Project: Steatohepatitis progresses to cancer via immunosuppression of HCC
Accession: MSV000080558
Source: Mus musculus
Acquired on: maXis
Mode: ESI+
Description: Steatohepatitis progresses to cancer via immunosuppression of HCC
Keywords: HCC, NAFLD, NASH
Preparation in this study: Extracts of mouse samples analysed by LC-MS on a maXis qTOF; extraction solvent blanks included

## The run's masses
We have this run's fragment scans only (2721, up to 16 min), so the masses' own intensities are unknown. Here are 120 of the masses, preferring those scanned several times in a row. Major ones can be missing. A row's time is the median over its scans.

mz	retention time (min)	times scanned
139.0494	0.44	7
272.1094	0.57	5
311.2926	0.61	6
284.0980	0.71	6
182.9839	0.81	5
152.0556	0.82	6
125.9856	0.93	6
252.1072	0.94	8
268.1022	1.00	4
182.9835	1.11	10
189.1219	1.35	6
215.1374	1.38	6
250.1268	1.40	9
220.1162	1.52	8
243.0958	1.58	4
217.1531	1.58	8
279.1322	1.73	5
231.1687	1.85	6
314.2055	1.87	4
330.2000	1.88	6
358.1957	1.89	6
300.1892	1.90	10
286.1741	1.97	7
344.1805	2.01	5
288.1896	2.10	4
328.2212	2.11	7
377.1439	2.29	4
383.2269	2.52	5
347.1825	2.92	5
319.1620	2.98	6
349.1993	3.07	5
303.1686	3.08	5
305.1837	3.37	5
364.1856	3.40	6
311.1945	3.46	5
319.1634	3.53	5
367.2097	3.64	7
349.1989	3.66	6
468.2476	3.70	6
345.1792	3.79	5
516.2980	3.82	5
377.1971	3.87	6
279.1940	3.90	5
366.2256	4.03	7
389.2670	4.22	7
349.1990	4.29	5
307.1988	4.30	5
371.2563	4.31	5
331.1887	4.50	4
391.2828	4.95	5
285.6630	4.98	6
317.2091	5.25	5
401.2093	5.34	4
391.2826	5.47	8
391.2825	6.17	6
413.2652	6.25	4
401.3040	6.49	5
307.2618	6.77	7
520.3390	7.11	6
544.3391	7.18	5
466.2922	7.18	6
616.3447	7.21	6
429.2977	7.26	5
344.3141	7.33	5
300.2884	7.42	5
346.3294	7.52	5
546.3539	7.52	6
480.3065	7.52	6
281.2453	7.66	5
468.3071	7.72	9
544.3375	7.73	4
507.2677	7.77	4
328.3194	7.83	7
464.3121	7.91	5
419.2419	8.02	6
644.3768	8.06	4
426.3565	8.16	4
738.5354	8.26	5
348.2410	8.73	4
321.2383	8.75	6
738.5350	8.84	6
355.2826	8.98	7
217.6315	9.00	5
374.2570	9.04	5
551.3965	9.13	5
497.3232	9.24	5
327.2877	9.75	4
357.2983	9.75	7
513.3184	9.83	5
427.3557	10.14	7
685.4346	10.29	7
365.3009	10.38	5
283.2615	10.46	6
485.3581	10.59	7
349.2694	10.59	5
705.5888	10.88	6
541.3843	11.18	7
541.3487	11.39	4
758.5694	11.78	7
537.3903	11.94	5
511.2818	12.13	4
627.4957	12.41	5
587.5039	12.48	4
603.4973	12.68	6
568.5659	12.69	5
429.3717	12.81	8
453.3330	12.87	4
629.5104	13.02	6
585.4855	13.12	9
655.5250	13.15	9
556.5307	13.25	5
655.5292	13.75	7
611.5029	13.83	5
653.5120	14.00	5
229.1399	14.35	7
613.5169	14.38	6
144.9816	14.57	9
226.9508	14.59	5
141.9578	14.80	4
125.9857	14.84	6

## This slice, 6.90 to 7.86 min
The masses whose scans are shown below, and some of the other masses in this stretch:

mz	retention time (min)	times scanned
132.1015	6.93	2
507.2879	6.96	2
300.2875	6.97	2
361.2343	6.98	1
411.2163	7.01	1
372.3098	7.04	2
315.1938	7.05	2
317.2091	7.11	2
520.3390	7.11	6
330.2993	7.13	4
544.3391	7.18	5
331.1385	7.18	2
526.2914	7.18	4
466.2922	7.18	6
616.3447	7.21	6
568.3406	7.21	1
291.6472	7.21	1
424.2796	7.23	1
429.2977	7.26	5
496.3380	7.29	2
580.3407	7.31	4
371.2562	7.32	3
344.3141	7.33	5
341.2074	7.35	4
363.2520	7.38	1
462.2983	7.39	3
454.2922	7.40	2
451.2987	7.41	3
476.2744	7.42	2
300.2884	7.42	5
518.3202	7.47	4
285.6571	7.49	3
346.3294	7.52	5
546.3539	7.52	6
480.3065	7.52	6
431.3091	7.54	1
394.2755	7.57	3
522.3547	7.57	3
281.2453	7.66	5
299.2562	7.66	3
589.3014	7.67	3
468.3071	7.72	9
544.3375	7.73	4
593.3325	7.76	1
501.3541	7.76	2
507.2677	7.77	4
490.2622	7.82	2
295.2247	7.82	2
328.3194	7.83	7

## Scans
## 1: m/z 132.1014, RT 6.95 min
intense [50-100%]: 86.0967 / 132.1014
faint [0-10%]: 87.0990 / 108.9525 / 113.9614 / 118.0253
[M+H]+ of C6H13NO2; a weak lead is Leucine, CC(C)CC(N)C(=O)O or something close to it. Estimated probability 0.61.
Assigned peaks:
86.0967 C5H12N+ loss of CH2O2
132.1014 C6H14NO2+ (precursor)

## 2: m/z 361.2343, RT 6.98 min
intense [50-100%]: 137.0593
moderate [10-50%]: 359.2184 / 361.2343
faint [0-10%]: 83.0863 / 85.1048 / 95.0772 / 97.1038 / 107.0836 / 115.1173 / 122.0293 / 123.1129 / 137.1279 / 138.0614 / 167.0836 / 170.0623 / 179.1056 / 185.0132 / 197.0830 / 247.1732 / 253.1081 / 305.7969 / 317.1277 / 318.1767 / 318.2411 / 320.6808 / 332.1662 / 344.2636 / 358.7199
Ion C22H33O4+, likely [M+H]+ of C22H32O4; structure open. Estimated probability 0.73.
Assigned peaks:
137.0593 C8H9O2+
361.2343 C22H33O4+ (precursor)

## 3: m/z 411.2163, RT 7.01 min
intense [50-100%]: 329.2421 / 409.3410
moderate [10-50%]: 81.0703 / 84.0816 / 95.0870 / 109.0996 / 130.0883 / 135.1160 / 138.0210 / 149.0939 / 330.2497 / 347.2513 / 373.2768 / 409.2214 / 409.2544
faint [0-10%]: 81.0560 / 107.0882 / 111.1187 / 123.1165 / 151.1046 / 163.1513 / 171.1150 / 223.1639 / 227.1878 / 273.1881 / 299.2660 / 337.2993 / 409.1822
Fragments with one fitting formula: 84.0816 C5H10N+, 81.0703 C6H9+.

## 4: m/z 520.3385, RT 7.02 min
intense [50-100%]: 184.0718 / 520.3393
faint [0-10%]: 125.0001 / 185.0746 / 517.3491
Ion C26H51NO7P+, likely [M+H]+ of C26H50NO7P; structure open. Estimated probability 0.96.
Assigned peaks:
125.0001 C2H6O4P+
184.0718 C5H15NO4P+
520.3393 C26H51NO7P+ (precursor)

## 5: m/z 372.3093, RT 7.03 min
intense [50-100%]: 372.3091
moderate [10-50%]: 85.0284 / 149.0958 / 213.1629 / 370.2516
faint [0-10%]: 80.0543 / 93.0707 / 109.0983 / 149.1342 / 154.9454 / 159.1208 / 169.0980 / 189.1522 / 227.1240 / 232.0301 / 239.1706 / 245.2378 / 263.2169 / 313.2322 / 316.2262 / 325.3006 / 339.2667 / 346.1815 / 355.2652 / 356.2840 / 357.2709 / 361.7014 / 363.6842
Ion formula C21H42NO4+; adduct and structure open. A better scan would help confirm this.

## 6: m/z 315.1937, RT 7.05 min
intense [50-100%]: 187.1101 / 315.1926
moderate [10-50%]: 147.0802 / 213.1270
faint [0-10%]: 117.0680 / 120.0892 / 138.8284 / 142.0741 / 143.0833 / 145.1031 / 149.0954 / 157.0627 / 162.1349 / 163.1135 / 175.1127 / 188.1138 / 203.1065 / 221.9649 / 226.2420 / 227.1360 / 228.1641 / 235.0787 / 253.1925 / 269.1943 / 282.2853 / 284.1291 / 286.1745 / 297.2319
[M+H]+ of C20H26O3; a weak lead is CC(C)c1ccc2c(c1)C(=O)CC1C(C)(C(=O)O)CCCC21C or something close to it. Estimated probability 0.58.
Assigned peaks:
117.0680 C9H9+
143.0833 C11H11+
147.0802 C10H11O+
149.0954 C10H13O+
157.0627 C11H9O+
175.1127 C12H15O+
187.1101 C13H15O+
203.1065 C13H15O2+
213.1270 C15H17O+
253.1925 C19H25+ loss of CH2O3
315.1926 C20H27O3+ (precursor)
Chance of each structure for C20H26O3 [M+H]+:
CC(C)c1ccc2c(c1)C(=O)CC1C(C)(C(=O)O)CCCC21C (43%)
other (57%)

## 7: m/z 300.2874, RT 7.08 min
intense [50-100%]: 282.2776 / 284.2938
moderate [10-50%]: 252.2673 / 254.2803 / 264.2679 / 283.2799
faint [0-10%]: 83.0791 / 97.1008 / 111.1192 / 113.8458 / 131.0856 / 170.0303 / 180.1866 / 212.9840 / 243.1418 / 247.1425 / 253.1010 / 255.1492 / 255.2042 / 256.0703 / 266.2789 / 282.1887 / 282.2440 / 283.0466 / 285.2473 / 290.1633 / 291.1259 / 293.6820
Ion C18H38NO2+, likely [M+H]+ of C18H37NO2; structure open. Estimated probability 0.88.
Assigned peaks:
97.1008 C7H13+
252.2673 C17H34N+ loss of CH4O2
254.2803 C17H36N+ loss of CH2O2
264.2679 C18H34N+ loss of 2 H2O
282.2776 C18H36NO+ loss of H2O

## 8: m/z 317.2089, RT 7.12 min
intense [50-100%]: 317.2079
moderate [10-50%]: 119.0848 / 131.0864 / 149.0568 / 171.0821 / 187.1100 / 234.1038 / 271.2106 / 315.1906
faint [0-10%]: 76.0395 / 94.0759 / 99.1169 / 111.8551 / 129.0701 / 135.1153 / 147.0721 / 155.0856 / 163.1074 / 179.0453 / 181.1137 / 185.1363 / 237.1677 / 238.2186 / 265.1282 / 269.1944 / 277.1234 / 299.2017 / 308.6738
Fragments with one fitting formula: 99.1169 C7H15+, 76.0395 C2H6NO2+.

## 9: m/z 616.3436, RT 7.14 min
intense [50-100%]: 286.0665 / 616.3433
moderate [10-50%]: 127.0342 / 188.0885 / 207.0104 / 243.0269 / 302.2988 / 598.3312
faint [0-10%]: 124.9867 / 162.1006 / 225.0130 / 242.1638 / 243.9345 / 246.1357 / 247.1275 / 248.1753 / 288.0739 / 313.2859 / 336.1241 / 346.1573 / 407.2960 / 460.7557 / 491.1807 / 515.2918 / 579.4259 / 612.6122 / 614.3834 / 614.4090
Ion C27H55NO12P+, likely [M+H]+ of C27H54NO12P; structure open. A better scan would help confirm this. Estimated probability 0.73.
Assigned peaks:
207.0104 C6H7O8+
225.0130 C6H10O7P+
313.2859 C23H37+
346.1573 C12H29NO8P+
407.2960 C21H43O7+
598.3312 C27H53NO11P+ loss of H2O
616.3433 C27H55NO12P+ (precursor)

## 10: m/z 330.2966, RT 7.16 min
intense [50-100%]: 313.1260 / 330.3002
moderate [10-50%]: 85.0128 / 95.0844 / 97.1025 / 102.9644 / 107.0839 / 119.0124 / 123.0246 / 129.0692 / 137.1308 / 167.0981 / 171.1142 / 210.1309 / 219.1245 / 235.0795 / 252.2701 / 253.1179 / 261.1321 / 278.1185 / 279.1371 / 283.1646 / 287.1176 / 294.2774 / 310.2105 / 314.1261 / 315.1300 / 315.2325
Tentative composition C19H40NO3+. A better scan would help confirm this. Some main peaks are unassigned, so the spectrum may be mixed.

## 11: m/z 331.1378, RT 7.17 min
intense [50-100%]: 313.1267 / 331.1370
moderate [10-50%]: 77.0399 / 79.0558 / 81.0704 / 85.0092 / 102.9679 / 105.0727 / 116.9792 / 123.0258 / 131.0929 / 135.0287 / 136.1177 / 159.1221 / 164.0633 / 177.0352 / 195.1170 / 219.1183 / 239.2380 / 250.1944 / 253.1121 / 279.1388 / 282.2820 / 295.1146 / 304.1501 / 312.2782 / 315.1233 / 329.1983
Precursor loses H2O to 313.1267, 2 H2O to 295.1146. Fragments with one fitting formula: 81.0704 C6H9+.

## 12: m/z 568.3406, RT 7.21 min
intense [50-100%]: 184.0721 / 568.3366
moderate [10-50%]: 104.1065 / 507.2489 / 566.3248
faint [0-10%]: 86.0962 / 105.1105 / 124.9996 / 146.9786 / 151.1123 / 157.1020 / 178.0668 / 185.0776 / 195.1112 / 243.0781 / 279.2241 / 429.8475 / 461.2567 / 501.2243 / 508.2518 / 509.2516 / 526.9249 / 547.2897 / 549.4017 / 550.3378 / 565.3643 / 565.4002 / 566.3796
Likely the lipid LPC 22:6 (C30H50NO7P, [M+H]+). Estimated probability 0.82.
Assigned peaks:
86.0962 C5H12N+
104.1065 C5H14NO+
124.9996 C2H6O4P+
151.1123 C10H15O+
184.0721 C5H15NO4P+
568.3366 C30H51NO7P+ (precursor)

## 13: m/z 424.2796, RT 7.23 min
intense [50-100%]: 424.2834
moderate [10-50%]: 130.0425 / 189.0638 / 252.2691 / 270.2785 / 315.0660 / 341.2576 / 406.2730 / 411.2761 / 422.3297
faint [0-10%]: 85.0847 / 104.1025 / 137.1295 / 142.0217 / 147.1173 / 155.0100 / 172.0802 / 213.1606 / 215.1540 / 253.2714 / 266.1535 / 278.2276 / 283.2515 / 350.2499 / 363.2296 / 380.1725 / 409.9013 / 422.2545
Tentative composition C20H43NO6P+. A better scan would help confirm this. Estimated probability 0.74.
Assigned peaks:
147.1173 C11H15+
155.0100 C3H8O5P+
213.1606 C16H21+
252.2691 C17H34N+
270.2785 C17H36NO+
363.2296 C18H36O5P+ loss of C2H7NO
406.2730 C20H41NO5P+ loss of H2O
424.2834 C20H43NO6P+ (precursor)

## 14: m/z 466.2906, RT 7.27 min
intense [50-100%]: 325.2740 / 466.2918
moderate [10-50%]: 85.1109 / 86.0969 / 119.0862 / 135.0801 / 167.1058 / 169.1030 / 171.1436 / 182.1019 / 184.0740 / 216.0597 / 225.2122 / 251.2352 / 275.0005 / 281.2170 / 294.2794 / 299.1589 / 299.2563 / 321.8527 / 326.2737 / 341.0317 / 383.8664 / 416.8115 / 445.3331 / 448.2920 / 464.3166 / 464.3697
Tentative composition C22H45NO7P+. Estimated probability 0.58.
Assigned peaks:
86.0969 C5H12N+
119.0862 C9H11+
135.0801 C9H11O+
167.1058 C10H15O2+
216.0597 C5H15NO6P+
251.2352 C17H31O+
294.2794 C19H36NO+
299.1589 C12H28O6P+
299.2563 C18H35O3+
325.2740 C20H37O3+
466.2918 C22H45NO7P+ (precursor)

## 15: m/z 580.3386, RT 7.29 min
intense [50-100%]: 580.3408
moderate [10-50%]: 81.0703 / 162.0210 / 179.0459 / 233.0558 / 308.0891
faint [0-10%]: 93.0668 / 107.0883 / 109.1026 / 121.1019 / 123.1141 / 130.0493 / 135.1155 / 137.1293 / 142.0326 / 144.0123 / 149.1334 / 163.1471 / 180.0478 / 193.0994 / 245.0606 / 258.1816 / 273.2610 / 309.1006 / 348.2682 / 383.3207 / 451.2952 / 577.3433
[M+H]+ of C30H49N3O6S; a weak lead is CC(C)=CCCC(C)=CCCC(C)=CCCC(C)=CCSCC(NC(=O)CCC(N)C(=O)O)C(=O)NCC(=O)O or something close to it. Estimated probability 0.62. Likely class: Carboxylic acids and derivatives.
Assigned peaks:
81.0703 C6H9+
93.0668 C2H9N2O2+
121.1019 C9H13+
130.0493 C5H8NO3+
135.1155 C10H15+
144.0123 C5H6NO2S+
149.1334 C11H17+
162.0210 C5H8NO3S+
163.1471 C12H19+
273.2610 C17H37S+
451.2952 C25H43N2O3S+
580.3408 C30H50N3O6S+ (precursor)

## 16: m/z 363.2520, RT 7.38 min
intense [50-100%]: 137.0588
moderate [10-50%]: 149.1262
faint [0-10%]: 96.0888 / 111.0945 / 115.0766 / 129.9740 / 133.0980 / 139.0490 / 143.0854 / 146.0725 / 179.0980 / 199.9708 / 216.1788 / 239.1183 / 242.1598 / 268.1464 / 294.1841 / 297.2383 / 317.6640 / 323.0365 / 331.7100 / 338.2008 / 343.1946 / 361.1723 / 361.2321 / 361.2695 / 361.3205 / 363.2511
Tentative composition C22H35O4+. Estimated probability 0.82.
Assigned peaks:
115.0766 C6H11O2+
137.0588 C8H9O2+
143.0854 C11H11+
297.2383 C18H33O3+ loss of C4H2O
363.2511 C22H35O4+ (precursor)

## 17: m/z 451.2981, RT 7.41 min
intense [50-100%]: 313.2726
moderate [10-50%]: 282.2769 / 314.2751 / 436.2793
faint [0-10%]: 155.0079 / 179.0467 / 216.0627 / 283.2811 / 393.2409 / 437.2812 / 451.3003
Tentative composition C25H43N2O3S+. A better scan would help confirm this. Estimated probability 0.80.
Assigned peaks:
216.0627 C12H10NO3+
282.2769 C18H36NO+
313.2726 C19H37O3+
393.2409 C23H37O3S+ loss of C2H6N2
451.3003 C25H43N2O3S+ (precursor)
Chance of each structure for C25H42N2O3S [M+H]+:
S-[(2E,6E,10E)-geranylgeranyl]-cysteinylglycine, CC(C)=CCCC(C)=CCCC(C)=CCCC(C)=CCSCC(N)C(=O)NCC(=O)O (27%)
other (73%)

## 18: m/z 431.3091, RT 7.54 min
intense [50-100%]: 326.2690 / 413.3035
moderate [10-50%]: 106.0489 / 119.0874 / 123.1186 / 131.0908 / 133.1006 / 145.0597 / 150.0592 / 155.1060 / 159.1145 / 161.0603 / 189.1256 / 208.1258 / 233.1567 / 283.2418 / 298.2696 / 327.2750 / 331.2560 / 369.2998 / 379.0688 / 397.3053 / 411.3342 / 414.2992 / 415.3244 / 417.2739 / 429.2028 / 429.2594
Tentative composition C22H43N2O6+. A better scan would help confirm this. Estimated probability 0.68.
Assigned peaks:
106.0489 C3H8NO3+
133.1006 C10H13+
145.0597 C5H9N2O3+
155.1060 C9H15O2+
159.1145 C12H15+
161.0603 C10H9O2+
189.1256 C13H17O+
283.2418 C21H31+
298.2696 C18H36NO2+
326.2690 C19H36NO3+
331.2560 C17H35N2O4+
413.3035 C22H41N2O5+ loss of H2O

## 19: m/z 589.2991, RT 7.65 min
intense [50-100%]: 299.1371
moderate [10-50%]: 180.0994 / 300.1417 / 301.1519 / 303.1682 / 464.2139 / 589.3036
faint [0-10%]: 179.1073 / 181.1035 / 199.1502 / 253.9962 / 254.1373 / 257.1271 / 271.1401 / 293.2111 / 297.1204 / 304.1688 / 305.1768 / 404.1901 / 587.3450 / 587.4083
[M+H]+ of C33H40N4O6; a weak lead is C=CC1=C(C)C(Cc2[nH]c(Cc3[nH]c(C=C4NC(=O)C(C)=C4CC)c(C)c3CCC(=O)O)c(CCC(=O)O)c2C)NC1=O or something close to it. Estimated probability 0.51. Likely class: Tetrapyrroles and derivatives.
Assigned peaks:
464.2139 C26H30N3O5+
589.3036 C33H41N4O6+ (precursor)

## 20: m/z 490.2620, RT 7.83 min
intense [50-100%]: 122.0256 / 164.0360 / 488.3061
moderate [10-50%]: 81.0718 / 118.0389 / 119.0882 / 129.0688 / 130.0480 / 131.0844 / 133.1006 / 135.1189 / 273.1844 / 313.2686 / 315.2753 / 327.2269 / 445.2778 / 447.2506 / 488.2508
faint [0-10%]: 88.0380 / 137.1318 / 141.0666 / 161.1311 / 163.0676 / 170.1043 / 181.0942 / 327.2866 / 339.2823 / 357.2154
Fragments with one fitting formula: 88.0380 C3H6NO2+.

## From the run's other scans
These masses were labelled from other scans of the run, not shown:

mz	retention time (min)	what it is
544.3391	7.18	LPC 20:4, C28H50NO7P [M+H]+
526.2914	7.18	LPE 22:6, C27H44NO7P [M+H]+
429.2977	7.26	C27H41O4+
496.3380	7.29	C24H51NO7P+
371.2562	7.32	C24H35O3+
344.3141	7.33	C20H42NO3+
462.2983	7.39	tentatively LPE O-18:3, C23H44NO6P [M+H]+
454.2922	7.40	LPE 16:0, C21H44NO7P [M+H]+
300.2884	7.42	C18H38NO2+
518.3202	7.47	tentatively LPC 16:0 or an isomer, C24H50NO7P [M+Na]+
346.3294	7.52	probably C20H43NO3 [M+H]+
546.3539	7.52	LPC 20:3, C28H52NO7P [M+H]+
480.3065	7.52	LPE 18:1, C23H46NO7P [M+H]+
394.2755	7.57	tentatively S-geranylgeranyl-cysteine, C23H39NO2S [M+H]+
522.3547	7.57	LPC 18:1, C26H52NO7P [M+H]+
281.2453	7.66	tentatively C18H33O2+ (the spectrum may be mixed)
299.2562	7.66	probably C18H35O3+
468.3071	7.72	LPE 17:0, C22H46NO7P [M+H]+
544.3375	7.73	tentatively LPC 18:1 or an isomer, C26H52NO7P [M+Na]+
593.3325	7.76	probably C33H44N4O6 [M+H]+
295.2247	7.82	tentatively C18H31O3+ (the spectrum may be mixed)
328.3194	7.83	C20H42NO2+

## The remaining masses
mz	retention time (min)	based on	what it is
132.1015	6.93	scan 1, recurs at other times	tentatively Leucine or an isomer, C6H13NO2 [M+H]+ (perhaps background, or a peak's tail)
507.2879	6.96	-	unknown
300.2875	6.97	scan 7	probably C18H37NO2 [M+H]+
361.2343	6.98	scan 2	probably C22H32O4 [M+H]+
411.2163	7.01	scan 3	unknown
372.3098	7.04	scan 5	probably C21H42NO4+
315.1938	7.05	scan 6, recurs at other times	tentatively CC(C)c1ccc2c(c1)C(=O)CC1C(C)(C(=O)O)CCCC21C or an isomer, C20H26O3 [M+H]+ (perhaps background, or a peak's tail)
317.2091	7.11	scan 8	unknown
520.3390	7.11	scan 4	probably C26H50NO7P [M+H]+
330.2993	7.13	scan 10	tentatively C19H40NO3+ (the spectrum may be mixed)
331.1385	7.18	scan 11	unknown
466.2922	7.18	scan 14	tentatively C22H45NO7P+
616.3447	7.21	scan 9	probably C27H54NO12P [M+H]+
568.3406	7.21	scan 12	likely LPC 22:6, C30H50NO7P [M+H]+
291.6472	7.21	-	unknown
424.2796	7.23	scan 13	tentatively C20H43NO6P+
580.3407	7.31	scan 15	tentatively CC(C)=CCCC(C)=CCCC(C)=CCCC(C)=CCSCC(NC(=O)CCC(N)C(=O)O)C(=O)NCC(=O)O or an isomer, C30H49N3O6S [M+H]+
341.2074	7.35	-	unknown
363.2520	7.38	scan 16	tentatively C22H35O4+
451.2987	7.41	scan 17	tentatively C25H43N2O3S+
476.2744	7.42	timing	probably [M+Na]+ of the molecule that gives 454.2922 (LPE 16:0)
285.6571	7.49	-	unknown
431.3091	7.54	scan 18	tentatively C22H43N2O6+
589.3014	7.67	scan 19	tentatively C=CC1=C(C)C(Cc2[nH]c(Cc3[nH]c(C=C4NC(=O)C(C)=C4CC)c(C)c3CCC(=O)O)c(CCC(=O)O)c2C)NC1=O or an isomer, C33H40N4O6 [M+H]+
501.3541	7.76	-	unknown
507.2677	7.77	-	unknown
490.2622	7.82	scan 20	unknown

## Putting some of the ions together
- At 7.40 min, 2 masses probably come from one molecule, LPE 16:0 (C21H44NO7P): 454.2922 [M+H]+ and 476.2744 [M+Na]+.